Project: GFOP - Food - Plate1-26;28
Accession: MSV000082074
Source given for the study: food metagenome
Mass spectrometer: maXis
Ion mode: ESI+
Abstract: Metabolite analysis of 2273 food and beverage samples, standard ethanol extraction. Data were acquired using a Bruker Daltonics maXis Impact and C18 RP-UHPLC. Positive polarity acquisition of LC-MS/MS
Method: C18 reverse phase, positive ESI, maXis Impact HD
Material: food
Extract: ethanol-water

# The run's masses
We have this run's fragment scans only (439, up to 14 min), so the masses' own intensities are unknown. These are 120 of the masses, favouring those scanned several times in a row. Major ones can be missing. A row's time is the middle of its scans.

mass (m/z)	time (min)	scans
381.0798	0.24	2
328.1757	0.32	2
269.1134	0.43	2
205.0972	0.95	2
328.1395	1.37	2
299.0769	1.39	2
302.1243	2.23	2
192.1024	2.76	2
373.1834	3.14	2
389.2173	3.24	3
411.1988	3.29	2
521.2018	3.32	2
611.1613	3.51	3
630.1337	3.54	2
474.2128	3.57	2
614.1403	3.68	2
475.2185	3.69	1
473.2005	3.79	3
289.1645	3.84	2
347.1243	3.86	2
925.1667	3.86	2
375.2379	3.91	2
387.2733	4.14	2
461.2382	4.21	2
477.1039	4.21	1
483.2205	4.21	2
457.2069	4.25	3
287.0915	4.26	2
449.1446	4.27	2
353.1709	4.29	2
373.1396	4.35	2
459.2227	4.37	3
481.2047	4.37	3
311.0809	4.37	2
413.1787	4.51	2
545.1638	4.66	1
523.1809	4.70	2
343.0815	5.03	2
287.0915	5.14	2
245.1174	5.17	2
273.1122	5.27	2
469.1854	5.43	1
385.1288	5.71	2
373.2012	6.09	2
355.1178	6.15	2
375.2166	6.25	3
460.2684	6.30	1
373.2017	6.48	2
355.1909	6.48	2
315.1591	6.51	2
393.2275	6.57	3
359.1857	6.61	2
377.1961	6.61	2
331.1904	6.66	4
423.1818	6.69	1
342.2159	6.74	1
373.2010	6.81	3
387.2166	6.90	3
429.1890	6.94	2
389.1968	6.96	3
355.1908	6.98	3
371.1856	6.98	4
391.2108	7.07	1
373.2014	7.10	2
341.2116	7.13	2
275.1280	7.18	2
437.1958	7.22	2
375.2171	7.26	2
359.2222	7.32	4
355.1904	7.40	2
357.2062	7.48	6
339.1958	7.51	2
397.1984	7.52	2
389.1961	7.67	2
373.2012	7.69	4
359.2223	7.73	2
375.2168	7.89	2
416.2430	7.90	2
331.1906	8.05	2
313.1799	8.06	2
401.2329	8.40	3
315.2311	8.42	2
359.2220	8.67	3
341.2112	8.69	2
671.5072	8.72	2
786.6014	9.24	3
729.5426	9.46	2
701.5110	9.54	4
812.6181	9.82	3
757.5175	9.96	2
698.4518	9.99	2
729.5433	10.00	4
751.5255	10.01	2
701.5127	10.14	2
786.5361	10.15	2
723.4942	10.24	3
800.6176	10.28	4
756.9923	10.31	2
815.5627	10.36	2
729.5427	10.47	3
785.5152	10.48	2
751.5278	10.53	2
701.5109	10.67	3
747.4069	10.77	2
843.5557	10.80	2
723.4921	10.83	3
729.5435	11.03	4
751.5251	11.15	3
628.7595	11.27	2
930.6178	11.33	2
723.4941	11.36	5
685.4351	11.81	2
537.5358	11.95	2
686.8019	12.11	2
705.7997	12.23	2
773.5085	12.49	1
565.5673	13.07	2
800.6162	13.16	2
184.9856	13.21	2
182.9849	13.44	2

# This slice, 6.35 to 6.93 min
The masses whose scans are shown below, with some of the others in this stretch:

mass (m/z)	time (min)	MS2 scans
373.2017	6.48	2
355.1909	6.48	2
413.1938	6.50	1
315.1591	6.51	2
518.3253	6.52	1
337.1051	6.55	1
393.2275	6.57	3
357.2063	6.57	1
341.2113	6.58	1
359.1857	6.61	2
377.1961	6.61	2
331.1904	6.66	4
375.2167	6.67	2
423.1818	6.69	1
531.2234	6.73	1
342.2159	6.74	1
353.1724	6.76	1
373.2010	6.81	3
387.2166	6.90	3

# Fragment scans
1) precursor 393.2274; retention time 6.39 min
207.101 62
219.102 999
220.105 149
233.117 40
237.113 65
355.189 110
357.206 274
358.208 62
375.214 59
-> Likely formula C22H32O6 ([M+H]+, ion C22H33O6+).
Annotated peaks: 207.101: C12H15O3+; 219.102: C13H15O3+; 233.117: C14H17O3+; 357.206: C22H29O4+ loss of 2 H2O

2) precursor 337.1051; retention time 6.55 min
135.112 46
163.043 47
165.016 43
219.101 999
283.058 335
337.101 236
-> Ion formula probably C18H18NaO5+.
Annotated peaks: 165.016: C6H6NaO4+; 219.101: C13H15O3+; 283.058: C14H12NaO5+ loss of C4H6; 337.101: C18H18NaO5+ (precursor)

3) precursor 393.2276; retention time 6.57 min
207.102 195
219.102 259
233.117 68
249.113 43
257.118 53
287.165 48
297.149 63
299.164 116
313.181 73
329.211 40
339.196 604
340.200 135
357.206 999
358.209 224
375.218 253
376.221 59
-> Composition C22H33O6+; not identified further.
Annotated peaks: 207.102: C12H15O3+; 219.102: C13H15O3+; 233.117: C14H17O3+; 249.113: C14H17O4+; 287.165: C18H23O3+; 297.149: C19H21O3+; 299.164: C19H23O3+; 313.181: C20H25O3+; 329.211: C21H29O3+ loss of CH2O2 + H2O; 339.196: C22H27O3+ loss of 3 H2O; 357.206: C22H29O4+ loss of 2 H2O; 375.218: C22H31O5+ loss of H2O

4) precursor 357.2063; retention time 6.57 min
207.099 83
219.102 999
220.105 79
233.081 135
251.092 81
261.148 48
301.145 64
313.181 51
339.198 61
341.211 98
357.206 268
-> Appears at about the same time as scan 1, and the two masses fit one molecule, C22H32O6, as [M+H]+ there and [M+H-2H2O]+ here. The ion is then C22H29O4+.
Annotated peaks: 219.102: C13H15O3+; 233.081: C13H13O4+; 261.148: C16H21O3+ loss of C6H8O; 357.206: C22H29O4+ (precursor)

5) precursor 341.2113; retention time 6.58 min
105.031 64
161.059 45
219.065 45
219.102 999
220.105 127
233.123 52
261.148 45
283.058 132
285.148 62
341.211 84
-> Composition C22H29O3+; not identified further. Class: Benzene and substituted derivatives.
Annotated peaks: 161.059: C10H9O2+; 219.102: C13H15O3+; 261.148: C16H21O3+ loss of C6H8; 285.148: C18H21O3+ loss of C4H8; 341.211: C22H29O3+ (precursor)

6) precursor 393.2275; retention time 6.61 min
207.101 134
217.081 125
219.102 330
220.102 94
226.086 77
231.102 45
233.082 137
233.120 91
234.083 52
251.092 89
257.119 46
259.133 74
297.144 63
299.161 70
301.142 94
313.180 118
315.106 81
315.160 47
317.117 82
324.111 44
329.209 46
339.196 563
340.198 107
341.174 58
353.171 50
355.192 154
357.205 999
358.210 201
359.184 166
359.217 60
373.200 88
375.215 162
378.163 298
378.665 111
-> Likely formula C22H32O6 ([M+H]+, ion C22H33O6+).
Annotated peaks: 207.101: C12H15O3+; 219.102: C13H15O3+; 231.102: C14H15O3+; 251.092: C13H15O5+; 259.133: C16H19O3+; 313.180: C20H25O3+; 315.160: C19H23O4+; 339.196: C22H27O3+ loss of 3 H2O; 341.174: C21H25O4+; 357.205: C22H29O4+ loss of 2 H2O; 359.184: C21H27O5+; 375.215: C22H31O5+ loss of H2O

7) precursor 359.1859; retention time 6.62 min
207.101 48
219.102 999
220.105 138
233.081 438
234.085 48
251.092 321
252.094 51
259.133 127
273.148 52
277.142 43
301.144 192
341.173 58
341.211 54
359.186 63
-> Composition C21H27O5+; not identified further.
Annotated peaks: 207.101: C12H15O3+; 219.102: C13H15O3+; 233.081: C13H13O4+; 251.092: C13H15O5+; 259.133: C16H19O3+; 273.148: C17H21O3+ loss of C4H6O2; 301.144: C18H21O4+ loss of C3H6O; 359.186: C21H27O5+ (precursor)

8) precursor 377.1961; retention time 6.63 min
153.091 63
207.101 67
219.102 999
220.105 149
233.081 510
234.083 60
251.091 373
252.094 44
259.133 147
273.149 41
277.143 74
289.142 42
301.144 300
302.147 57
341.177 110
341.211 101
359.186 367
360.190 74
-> Likely formula C21H28O6 ([M+H]+, ion C21H29O6+). Class: Benzopyrans.
Annotated peaks: 153.091: C9H13O2+; 207.101: C12H15O3+; 219.102: C13H15O3+; 233.081: C13H13O4+; 251.091: C13H15O5+; 259.133: C16H19O3+; 273.149: C17H21O3+; 277.143: C16H21O4+; 289.142: C17H21O4+ loss of C4H8O2; 301.144: C18H21O4+ loss of C3H8O2; 359.186: C21H27O5+ loss of H2O

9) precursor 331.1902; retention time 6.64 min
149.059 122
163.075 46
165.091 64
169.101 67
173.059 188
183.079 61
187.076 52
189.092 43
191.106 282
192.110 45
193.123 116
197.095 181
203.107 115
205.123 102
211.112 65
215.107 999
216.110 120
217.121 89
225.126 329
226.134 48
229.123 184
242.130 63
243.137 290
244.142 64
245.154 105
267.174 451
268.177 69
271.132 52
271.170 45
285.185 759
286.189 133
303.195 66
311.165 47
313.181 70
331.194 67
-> C20H26O4, seen as [M+H]+. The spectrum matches carnosol, CC(C)c1cc2c(c(O)c1O)C13CCCC(C)(C)C1CC2OC3=O (MSI level 2).
Annotated peaks: 165.091: C10H13O2+; 169.101: C13H13+; 173.059: C11H9O2+; 183.079: C13H11O+; 187.076: C12H11O2+; 189.092: C12H13O2+; 191.106: C12H15O2+; 197.095: C14H13O+; 203.107: C13H15O2+; 205.123: C13H17O2+; 211.112: C15H15O+; 215.107: C14H15O2+; 217.121: C14H17O2+; 225.126: C16H17O+; 229.123: C15H17O2+; 243.137: C16H19O2+ loss of C4H8O2; 245.154: C16H21O2+ loss of C4H6O2; 267.174: C19H23O+ loss of CH2O2 + H2O; 271.132: C17H19O3+ loss of C3H8O; 271.170: C18H23O2+ loss of C2H4O2; 285.185: C19H25O2+ loss of CH2O2; 303.195: C19H27O3+ loss of CO; 331.194: C20H27O4+ (precursor)

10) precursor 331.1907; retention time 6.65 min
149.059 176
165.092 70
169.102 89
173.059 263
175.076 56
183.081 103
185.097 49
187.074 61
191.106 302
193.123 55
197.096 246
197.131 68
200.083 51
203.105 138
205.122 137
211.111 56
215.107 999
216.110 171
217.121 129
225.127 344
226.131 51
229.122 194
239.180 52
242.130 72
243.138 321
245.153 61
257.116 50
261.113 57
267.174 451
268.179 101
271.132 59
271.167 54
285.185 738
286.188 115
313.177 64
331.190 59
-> Level 2: carnosol | C20H26O4 | [M+H]+ | CC(C)c1cc2c(c(O)c1O)C13CCCC(C)(C)C1CC2OC3=O.
Annotated peaks: 149.059: C9H9O2+; 169.102: C13H13+; 173.059: C11H9O2+; 175.076: C11H11O2+; 183.081: C13H11O+; 191.106: C12H15O2+; 197.096: C14H13O+; 205.122: C13H17O2+; 211.111: C15H15O+; 215.107: C14H15O2+; 217.121: C14H17O2+; 225.127: C16H17O+; 229.122: C15H17O2+; 239.180: C18H23+ loss of C2H4O4; 243.138: C16H19O2+ loss of C4H8O2; 245.153: C16H21O2+ loss of C4H6O2; 267.174: C19H23O+ loss of CH2O2 + H2O; 271.132: C17H19O3+ loss of C3H8O; 285.185: C19H25O2+ loss of CH2O2; 331.190: C20H27O4+ (precursor)

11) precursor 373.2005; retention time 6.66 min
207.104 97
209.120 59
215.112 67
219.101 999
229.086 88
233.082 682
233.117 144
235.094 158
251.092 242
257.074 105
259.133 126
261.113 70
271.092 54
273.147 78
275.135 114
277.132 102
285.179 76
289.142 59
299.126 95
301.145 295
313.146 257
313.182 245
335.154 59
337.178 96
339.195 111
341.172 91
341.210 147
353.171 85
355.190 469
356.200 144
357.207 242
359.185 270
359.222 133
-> Composition C22H29O5+; not identified further.

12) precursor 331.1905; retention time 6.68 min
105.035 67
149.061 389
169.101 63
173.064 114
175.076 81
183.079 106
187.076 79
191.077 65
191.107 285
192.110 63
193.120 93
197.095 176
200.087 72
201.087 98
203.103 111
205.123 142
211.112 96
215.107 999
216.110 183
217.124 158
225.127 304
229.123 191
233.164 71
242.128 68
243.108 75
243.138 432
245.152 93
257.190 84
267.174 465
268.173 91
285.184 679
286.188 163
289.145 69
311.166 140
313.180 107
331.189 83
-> [M+H]+ of C20H26O4. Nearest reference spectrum carnosol, CC(C)c1cc2c(c(O)c1O)C13CCCC(C)(C)C1CC2OC3=O; the fit is partial, so an isomer is as likely.
Annotated peaks: 169.101: C13H13+; 175.076: C11H11O2+; 187.076: C12H11O2+; 191.107: C12H15O2+; 197.095: C14H13O+; 205.123: C13H17O2+; 211.112: C15H15O+; 215.107: C14H15O2+; 225.127: C16H17O+; 229.123: C15H17O2+; 243.138: C16H19O2+ loss of C4H8O2; 257.190: C18H25O+ loss of C2H2O3; 267.174: C19H23O+ loss of CH2O2 + H2O; 285.184: C19H25O2+ loss of CH2O2; 313.180: C20H25O3+ loss of H2O; 331.189: C20H27O4+ (precursor)

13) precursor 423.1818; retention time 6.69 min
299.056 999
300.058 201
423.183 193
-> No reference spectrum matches. Tentative formulas, best first: C26H23N4O2+ 0.17.

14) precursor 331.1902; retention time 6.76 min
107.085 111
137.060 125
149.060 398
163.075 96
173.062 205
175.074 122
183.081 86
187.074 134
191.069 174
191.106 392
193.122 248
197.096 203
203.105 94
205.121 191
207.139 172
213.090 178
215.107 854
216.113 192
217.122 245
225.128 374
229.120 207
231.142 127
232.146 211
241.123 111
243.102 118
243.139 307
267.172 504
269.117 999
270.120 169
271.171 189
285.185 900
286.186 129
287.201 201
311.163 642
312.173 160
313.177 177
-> [M+H]+ of C20H26O4, probably Carnosol, CC(C)c1cc2c(c(O)c1O)C13CCCC(C)(C)C1CC2OC3=O.
Structure candidates for C20H26O4 [M+H]+, most likely first: Carnosol, CC(C)c1cc2c(c(O)c1O)C13CCCC(C)(C)C1CC2OC3=O 0.70; CC(C)c1cc(O)c2c(c1O)C1CC3C(C)(C)CCCC23C(=O)O1 0.04; something else 0.26
Annotated peaks: 107.085: C8H11+; 137.060: C8H9O2+; 149.060: C9H9O2+; 163.075: C10H11O2+; 183.081: C13H11O+; 187.074: C12H11O2+; 191.069: C11H11O3+; 191.106: C12H15O2+; 193.122: C12H17O2+; 197.096: C14H13O+; 213.090: C14H13O2+; 215.107: C14H15O2+; 217.122: C14H17O2+; 225.128: C16H17O+; 232.146: C15H20O2+•; 241.123: C16H17O2+ loss of C4H10O2; 243.102: C15H15O3+ loss of C5H12O; 269.117: C17H17O3+; 285.185: C19H25O2+ loss of CH2O2; 287.201: C19H27O2+ loss of CO2

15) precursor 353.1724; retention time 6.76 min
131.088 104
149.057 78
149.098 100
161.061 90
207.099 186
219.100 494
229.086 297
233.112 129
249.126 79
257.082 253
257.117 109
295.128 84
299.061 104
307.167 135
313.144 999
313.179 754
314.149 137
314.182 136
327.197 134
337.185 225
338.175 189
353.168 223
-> Ion formula probably C20H26NaO4+.

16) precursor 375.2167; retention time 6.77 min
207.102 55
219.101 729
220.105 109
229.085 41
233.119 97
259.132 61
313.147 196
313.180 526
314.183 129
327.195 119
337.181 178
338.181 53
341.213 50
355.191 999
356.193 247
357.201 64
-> Ion formula probably C22H31O5+.

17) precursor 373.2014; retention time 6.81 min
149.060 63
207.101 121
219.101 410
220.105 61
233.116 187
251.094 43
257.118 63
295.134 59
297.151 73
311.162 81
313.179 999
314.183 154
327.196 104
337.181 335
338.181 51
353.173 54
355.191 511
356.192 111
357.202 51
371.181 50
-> Likely formula C22H28O5 ([M+H]+, ion C22H29O5+).
Structure candidates for C22H28O5 [M+H]+, most likely first: CCCCCc1cc2c(c(O)c1C(=O)O)C1C=C(C)C(=O)CC1C(C)(C)O2 (in silico) 0.08; CCCC(=O)Cc1cc2c(c(O)c1C(=O)O)C1C=C(C)CCC1C(C)(C)O2 0.04; CCCCCc1cc2c(c(O)c1C(=O)O)C1CC(C=O)=CCC1C(C)(C)O2 (in silico) 0.03; something else 0.85
Annotated peaks: 149.060: C9H9O2+; 207.101: C12H15O3+; 219.101: C13H15O3+; 295.134: C19H19O3+; 313.179: C20H25O3+ loss of C2H4O2; 327.196: C21H27O3+ loss of CH2O2; 355.191: C22H27O4+ loss of H2O

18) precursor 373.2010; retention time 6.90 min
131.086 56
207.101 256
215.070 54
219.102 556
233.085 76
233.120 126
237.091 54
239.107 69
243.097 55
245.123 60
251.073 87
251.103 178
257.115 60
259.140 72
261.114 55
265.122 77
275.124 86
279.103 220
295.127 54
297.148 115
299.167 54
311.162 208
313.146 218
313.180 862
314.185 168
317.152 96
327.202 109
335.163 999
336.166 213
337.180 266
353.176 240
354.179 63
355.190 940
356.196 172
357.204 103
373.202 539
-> Composition C22H29O5+; not identified further.
Annotated peaks: 131.086: C10H11+; 207.101: C12H15O3+; 215.070: C13H11O3+; 219.102: C13H15O3+; 239.107: C16H15O2+; 297.148: C19H21O3+ loss of C3H8O2; 313.180: C20H25O3+ loss of C2H4O2; 337.180: C22H25O3+ loss of 2 H2O; 355.190: C22H27O4+ loss of H2O; 356.196: C22H28O4+•; 373.202: C22H29O5+ (precursor)

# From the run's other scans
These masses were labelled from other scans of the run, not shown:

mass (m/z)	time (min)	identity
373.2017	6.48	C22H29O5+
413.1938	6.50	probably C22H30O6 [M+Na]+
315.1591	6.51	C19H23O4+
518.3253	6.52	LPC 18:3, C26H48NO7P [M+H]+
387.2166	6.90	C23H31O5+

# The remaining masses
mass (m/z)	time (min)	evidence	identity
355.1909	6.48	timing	probably [M+H-2H2O]+ of the molecule that gives 413.1938 (C22H30O6)
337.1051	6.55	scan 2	tentatively C18H18NaO5+
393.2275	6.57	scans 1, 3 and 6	probably C22H32O6 [M+H]+
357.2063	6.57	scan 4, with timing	probably [M+H-2H2O]+ of the molecule that gives 393.2275 (C22H32O6)
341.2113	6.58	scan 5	C22H29O3+
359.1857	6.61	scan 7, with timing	probably [M+H-H2O]+ of the molecule that gives 377.1961 (C21H28O6)
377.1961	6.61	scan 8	probably C21H28O6 [M+H]+
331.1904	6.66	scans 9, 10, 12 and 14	putatively carnosol, C20H26O4 [M+H]+
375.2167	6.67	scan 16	tentatively C22H31O5+
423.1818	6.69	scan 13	unassigned
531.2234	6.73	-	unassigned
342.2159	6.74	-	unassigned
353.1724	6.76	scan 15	tentatively C20H26NaO4+
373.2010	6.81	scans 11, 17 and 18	probably C22H28O5 [M+H]+

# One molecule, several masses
- At 6.50 min, 2 masses probably come from one molecule, C22H30O6: 413.1938 [M+Na]+ and 355.1909 [M+H-2H2O]+.
- At 6.57 min, 2 masses probably come from one molecule, C22H32O6: 393.2275 [M+H]+ and 357.2063 [M+H-2H2O]+.
- At 6.61 min, 2 masses probably come from one molecule, C21H28O6: 377.1961 [M+H]+ and 359.1857 [M+H-H2O]+.